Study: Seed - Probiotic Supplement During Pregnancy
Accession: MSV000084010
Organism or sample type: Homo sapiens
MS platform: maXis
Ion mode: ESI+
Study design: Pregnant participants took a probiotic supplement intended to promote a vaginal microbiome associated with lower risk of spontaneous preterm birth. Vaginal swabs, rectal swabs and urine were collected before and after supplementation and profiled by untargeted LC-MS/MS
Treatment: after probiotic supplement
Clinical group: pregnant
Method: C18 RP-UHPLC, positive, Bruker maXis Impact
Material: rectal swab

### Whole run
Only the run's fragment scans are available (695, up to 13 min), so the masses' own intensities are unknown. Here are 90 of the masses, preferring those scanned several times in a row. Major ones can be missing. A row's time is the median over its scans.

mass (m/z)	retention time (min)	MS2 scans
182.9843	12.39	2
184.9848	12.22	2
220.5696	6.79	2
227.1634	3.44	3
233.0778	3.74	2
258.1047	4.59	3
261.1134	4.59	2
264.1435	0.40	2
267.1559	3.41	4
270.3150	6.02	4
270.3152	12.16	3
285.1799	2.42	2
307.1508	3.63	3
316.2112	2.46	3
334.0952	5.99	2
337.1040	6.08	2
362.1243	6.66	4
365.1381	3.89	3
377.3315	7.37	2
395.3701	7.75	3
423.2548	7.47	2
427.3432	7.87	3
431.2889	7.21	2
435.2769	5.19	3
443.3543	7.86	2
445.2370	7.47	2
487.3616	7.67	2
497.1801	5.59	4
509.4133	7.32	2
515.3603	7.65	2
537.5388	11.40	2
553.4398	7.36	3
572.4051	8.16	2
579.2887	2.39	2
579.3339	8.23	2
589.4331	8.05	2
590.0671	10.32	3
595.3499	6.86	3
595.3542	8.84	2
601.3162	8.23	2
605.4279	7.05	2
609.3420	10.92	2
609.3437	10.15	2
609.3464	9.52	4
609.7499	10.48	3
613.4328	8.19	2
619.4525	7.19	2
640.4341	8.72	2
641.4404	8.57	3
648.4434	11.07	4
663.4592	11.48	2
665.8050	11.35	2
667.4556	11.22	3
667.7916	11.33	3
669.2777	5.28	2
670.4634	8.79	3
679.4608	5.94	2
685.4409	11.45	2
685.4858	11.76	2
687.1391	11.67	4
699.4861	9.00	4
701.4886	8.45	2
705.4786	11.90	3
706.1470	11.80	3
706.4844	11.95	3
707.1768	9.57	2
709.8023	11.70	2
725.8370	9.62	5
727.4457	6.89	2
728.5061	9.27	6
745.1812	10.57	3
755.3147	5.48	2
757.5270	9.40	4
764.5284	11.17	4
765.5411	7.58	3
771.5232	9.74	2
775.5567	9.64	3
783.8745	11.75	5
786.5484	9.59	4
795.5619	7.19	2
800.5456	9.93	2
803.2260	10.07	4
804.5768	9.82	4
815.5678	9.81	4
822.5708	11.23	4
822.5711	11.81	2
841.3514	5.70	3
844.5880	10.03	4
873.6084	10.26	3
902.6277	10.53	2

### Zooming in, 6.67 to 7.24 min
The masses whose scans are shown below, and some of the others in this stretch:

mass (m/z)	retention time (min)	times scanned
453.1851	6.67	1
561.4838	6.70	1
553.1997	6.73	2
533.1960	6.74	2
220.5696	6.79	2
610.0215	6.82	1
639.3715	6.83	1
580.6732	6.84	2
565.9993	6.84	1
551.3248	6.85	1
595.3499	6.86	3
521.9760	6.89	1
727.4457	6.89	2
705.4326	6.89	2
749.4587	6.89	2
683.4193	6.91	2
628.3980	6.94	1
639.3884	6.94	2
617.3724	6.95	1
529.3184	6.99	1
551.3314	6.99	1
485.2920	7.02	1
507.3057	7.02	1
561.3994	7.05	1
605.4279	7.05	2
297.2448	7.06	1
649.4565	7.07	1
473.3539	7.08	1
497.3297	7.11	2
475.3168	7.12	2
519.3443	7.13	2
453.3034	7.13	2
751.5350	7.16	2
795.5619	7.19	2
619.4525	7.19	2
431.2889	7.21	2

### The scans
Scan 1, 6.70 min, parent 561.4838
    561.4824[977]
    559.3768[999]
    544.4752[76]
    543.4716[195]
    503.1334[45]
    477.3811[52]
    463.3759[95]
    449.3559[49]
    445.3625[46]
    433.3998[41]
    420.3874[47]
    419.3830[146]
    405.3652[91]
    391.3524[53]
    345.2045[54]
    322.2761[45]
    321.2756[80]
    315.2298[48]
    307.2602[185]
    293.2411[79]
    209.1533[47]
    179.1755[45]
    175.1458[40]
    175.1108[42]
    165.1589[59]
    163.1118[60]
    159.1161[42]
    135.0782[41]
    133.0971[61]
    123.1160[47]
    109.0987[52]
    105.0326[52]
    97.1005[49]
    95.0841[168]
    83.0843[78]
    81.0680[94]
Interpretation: Ion formula probably C36H65O4+. A better scan would help confirm this.

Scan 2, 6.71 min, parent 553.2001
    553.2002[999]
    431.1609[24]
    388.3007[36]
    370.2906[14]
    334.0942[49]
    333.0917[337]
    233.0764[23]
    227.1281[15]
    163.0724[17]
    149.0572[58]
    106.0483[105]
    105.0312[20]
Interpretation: Ion formula probably C28H34NaO10+. A better scan would help confirm this. (p = 0.73).
Structure candidates for C28H34O10 [M+Na]+, most likely first:
  bis[2-(2-benzoyloxyethoxy)ethyl] hexanedioate, O=C(CCCCC(=O)OCCOCCOC(=O)c1ccccc1)OCCOCCOC(=O)c1ccccc1 34%
  not listed 66%
Annotated peaks:
  m/z 105.0312 C5H6NaO+
  m/z 149.0572 C7H10NaO2+
  m/z 163.0724 C8H12NaO2+
  m/z 233.0764 C11H14NaO4+
  m/z 333.0917 C15H18NaO7+
  m/z 553.2002 C28H34NaO10+ precursor

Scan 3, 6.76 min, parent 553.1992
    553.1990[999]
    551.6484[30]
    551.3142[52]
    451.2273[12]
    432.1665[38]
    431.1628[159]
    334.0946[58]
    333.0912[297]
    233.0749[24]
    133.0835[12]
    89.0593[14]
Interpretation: Ion formula probably C28H34NaO10+. A better scan would help confirm this.

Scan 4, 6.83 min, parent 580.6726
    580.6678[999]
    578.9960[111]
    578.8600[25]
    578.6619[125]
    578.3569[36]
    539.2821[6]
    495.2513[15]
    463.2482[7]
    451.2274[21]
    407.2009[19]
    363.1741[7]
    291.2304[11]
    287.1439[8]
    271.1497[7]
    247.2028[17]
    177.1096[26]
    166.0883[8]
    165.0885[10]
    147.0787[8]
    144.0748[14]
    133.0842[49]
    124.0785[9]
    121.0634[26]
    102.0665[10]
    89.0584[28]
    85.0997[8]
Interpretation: Fragments with one fitting formula: 89.0584 C4H9O2+, 85.0997 C6H13+. Possible markers: 89.0584 (polyethylene glycol unit).

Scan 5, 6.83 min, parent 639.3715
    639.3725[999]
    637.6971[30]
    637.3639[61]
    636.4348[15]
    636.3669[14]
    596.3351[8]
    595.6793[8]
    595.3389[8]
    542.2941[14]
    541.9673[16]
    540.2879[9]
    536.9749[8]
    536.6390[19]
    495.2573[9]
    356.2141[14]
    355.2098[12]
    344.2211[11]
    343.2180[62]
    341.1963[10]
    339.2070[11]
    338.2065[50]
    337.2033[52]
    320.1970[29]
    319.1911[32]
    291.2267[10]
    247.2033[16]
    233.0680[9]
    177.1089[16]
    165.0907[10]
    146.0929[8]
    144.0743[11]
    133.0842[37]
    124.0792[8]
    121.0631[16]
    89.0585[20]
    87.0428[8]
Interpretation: Fragments with one fitting formula: 89.0585 C4H9O2+, 87.0428 C4H7O2+. Possible markers: 89.0585 (polyethylene glycol unit).

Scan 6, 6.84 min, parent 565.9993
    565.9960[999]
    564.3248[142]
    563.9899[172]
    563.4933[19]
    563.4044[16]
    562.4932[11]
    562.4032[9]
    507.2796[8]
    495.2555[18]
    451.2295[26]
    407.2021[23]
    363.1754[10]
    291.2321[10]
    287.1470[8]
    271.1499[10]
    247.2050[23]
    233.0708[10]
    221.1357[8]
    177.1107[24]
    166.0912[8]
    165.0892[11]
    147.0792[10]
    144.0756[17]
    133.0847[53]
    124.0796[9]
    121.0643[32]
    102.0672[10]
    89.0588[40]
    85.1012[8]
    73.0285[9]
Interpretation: Fragments with one fitting formula: 89.0588 C4H9O2+, 73.0285 C3H5O2+. Possible markers: 89.0588 (polyethylene glycol unit).

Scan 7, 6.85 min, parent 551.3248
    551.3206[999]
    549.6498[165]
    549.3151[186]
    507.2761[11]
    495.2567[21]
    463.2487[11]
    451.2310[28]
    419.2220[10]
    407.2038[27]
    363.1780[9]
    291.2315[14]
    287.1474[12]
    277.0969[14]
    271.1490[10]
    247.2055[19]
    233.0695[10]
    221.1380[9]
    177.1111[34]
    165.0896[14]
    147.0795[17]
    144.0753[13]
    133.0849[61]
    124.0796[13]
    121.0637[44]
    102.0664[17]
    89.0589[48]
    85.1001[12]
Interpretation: Fragments with one fitting formula: 144.0753 C5H10N3O2+, 89.0589 C4H9O2+, 85.1001 C6H13+. Possible markers: 89.0589 (polyethylene glycol unit).

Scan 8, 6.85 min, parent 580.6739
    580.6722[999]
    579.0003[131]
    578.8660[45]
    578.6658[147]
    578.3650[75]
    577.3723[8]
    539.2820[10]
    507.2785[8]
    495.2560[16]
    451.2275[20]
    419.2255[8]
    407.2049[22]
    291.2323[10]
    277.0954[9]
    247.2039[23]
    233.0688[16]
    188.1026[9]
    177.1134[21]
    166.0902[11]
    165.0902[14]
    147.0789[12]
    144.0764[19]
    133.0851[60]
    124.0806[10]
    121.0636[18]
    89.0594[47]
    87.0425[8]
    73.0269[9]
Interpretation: Fragments with one fitting formula: 89.0594 C4H9O2+, 87.0425 C4H7O2+, 73.0269 C3H5O2+. Possible markers: 89.0594 (polyethylene glycol unit).

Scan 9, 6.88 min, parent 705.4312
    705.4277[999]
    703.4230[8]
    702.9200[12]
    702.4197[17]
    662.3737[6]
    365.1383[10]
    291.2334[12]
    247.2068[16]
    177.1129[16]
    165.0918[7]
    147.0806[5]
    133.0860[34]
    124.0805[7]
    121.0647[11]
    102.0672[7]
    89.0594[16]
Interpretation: Formula candidates: C36H66O11P+, score 0.09. Fragments with one fitting formula: 89.0594 C4H9O2+. Possible markers: 89.0594 (polyethylene glycol unit).

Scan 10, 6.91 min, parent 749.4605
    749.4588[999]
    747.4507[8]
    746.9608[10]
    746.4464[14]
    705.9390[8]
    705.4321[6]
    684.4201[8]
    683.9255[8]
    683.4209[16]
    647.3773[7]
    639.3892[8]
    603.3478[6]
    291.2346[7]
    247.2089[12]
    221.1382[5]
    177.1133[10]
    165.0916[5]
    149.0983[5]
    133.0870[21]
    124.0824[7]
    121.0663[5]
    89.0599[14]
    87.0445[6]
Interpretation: Formula candidates: C45H65O9+, score 0.17. Fragments with one fitting formula: 89.0599 C4H9O2+, 87.0445 C4H7O2+. Possible markers: 89.0599 (polyethylene glycol unit).

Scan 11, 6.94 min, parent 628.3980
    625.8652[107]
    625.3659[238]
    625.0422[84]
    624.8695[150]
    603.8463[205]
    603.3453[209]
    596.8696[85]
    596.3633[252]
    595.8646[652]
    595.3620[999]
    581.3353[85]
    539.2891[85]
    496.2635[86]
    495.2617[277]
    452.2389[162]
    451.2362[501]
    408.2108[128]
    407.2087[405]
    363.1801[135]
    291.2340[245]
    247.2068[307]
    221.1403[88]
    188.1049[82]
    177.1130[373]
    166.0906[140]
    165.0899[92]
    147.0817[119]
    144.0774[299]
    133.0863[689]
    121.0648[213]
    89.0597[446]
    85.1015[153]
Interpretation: Fragments with one fitting formula: 89.0597 C4H9O2+, 85.1015 C6H13+. Possible markers: 89.0597 (polyethylene glycol unit).

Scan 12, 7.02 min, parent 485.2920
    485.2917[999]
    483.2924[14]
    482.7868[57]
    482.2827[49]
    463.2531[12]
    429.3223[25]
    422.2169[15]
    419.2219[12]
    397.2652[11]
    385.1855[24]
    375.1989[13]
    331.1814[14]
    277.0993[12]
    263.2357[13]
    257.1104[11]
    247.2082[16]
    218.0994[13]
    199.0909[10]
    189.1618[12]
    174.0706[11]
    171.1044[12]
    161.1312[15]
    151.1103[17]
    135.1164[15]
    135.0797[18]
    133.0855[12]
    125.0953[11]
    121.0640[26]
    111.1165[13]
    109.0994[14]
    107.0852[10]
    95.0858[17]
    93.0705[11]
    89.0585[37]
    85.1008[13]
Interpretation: Fragments with one fitting formula: 111.1165 C8H15+, 89.0585 C4H9O2+, 85.1008 C6H13+. Possible markers: 89.0585 (polyethylene glycol unit).

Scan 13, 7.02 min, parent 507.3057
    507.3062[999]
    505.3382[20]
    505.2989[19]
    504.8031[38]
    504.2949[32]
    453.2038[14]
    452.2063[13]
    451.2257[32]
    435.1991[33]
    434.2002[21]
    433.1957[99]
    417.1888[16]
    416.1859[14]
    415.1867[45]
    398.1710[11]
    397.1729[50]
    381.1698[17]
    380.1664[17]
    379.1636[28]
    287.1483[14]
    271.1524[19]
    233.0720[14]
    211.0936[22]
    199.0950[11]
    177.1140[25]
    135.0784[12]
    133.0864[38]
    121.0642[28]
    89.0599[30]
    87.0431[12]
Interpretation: Fragments with one fitting formula: 89.0599 C4H9O2+, 87.0431 C4H7O2+. Possible markers: 89.0599 (polyethylene glycol unit).

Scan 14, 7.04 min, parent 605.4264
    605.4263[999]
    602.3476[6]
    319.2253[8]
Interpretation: Ion C32H61O10+, likely [2M+H]+ of C16H30O5; structure open. This ion alone may not settle the call. (p = 0.80).
Annotated peaks:
  m/z 319.2253 C20H31O3+
  m/z 605.4263 C32H61O10+ precursor

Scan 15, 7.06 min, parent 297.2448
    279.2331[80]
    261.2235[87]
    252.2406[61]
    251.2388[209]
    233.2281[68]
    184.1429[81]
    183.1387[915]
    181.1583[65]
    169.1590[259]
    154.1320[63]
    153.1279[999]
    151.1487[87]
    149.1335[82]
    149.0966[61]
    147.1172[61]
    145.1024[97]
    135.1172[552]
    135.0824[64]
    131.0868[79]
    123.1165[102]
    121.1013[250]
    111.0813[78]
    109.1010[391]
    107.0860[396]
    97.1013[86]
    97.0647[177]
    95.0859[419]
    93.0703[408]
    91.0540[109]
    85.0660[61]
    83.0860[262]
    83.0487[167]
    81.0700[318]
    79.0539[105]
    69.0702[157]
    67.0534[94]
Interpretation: The ion is C18H33O3+. (p = 1.00).
Annotated peaks:
  m/z 67.0534 C5H7+
  m/z 69.0702 C5H9+
  m/z 79.0539 C6H7+
  m/z 81.0700 C6H9+
  m/z 83.0487 C5H7O+
  m/z 83.0860 C6H11+
  m/z 85.0660 C5H9O+
  m/z 91.0540 C7H7+
  m/z 93.0703 C7H9+
  m/z 95.0859 C7H11+
  m/z 97.0647 C6H9O+
  m/z 97.1013 C7H13+
  m/z 107.0860 C8H11+ (loss of C10H22O3)
  m/z 109.1010 C8H13+ (loss of C10H20O3)
  m/z 111.0813 C7H11O+ (loss of C11H22O2)
  m/z 121.1013 C9H13+ (loss of C9H20O3)
  m/z 123.1165 C9H15+ (loss of C9H18O3)
  m/z 131.0868 C10H11+
  m/z 135.0824 C9H11O+
  m/z 135.1172 C10H15+ (loss of C8H18O3)
  m/z 145.1024 C11H13+
  m/z 147.1172 C11H15+
  m/z 149.0966 C10H13O+
  m/z 149.1335 C11H17+ (loss of C7H16O3)
  m/z 151.1487 C11H19+ (loss of C7H14O3)
  m/z 153.1279 C10H17O+ (loss of C8H16O2)
  m/z 169.1590 C11H21O+ (loss of C7H12O2)
  m/z 181.1583 C12H21O+ (loss of C6H12O2)
  m/z 183.1387 C11H19O2+ (loss of C7H14O)
  m/z 233.2281 C17H29+ (loss of CH2O2 + H2O)
  m/z 251.2388 C17H31O+ (loss of CH2O2)
  m/z 261.2235 C18H29O+ (loss of 2 H2O)
  m/z 279.2331 C18H31O2+ (loss of H2O)

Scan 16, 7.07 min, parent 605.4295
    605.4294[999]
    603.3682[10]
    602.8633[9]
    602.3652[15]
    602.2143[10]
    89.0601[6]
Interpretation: Ion formula probably C32H61O10+. This ion alone may not settle the call.

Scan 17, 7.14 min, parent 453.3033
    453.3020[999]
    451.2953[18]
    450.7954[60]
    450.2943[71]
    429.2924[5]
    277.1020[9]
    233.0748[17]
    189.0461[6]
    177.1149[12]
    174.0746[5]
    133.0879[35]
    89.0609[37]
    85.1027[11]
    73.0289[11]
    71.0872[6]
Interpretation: Fragments with one fitting formula: 89.0609 C4H9O2+, 85.1027 C6H13+, 73.0289 C3H5O2+, 71.0872 C5H11+. Possible markers: 89.0609 (polyethylene glycol unit).

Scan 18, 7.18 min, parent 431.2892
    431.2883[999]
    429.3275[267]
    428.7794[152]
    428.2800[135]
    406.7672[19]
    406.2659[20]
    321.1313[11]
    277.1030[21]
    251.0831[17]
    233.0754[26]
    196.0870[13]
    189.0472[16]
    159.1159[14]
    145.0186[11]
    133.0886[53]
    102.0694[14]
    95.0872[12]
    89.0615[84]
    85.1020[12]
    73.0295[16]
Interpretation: Fragments with one fitting formula: 89.0615 C4H9O2+, 73.0295 C3H5O2+. Possible markers: 89.0615 (polyethylene glycol unit).

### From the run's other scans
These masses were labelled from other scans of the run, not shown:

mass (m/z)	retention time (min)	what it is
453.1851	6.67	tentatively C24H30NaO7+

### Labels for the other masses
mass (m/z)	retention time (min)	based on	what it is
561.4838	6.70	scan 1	tentatively C36H65O4+
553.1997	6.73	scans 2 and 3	tentatively C28H34NaO10+
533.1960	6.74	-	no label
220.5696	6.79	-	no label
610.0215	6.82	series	likely a PEG-type polymer or detergent, one of a series with steps of C2H4O
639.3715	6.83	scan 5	no label
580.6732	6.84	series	likely a PEG-type polymer or detergent, one of a series with steps of C2H4O
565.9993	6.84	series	likely a PEG-type polymer or detergent, one of a series with steps of C2H4O
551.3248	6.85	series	likely a PEG-type polymer or detergent, one of a series with steps of C2H4O
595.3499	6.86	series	likely a PEG-type polymer or detergent, one of a series with steps of C2H4O
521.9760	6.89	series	likely a PEG-type polymer or detergent, one of a series with steps of C2H4O
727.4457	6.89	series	likely a PEG-type polymer or detergent, one of a series with steps of C2H4O
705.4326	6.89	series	likely a PEG-type polymer or detergent, one of a series with steps of C2H4O
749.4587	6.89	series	likely a PEG-type polymer or detergent, one of a series with steps of C2H4O
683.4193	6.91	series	likely a PEG-type polymer or detergent, one of a series with steps of C2H4O
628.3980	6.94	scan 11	no label
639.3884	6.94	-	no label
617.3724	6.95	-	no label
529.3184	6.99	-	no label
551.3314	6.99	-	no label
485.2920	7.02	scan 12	no label
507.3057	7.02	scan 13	no label
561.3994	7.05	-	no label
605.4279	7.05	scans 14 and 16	probably C16H30O5 [2M+H]+
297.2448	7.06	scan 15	C18H33O3+
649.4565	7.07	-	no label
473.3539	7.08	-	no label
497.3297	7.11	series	likely a PEG-type polymer or detergent, one of a series with steps of C2H4O
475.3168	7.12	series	likely a PEG-type polymer or detergent, one of a series with steps of C2H4O
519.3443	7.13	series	likely a PEG-type polymer or detergent, one of a series with steps of C2H4O
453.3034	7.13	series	likely a PEG-type polymer or detergent, one of a series with steps of C2H4O
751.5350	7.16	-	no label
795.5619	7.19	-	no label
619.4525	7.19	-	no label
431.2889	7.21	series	likely a PEG-type polymer or detergent, one of a series with steps of C2H4O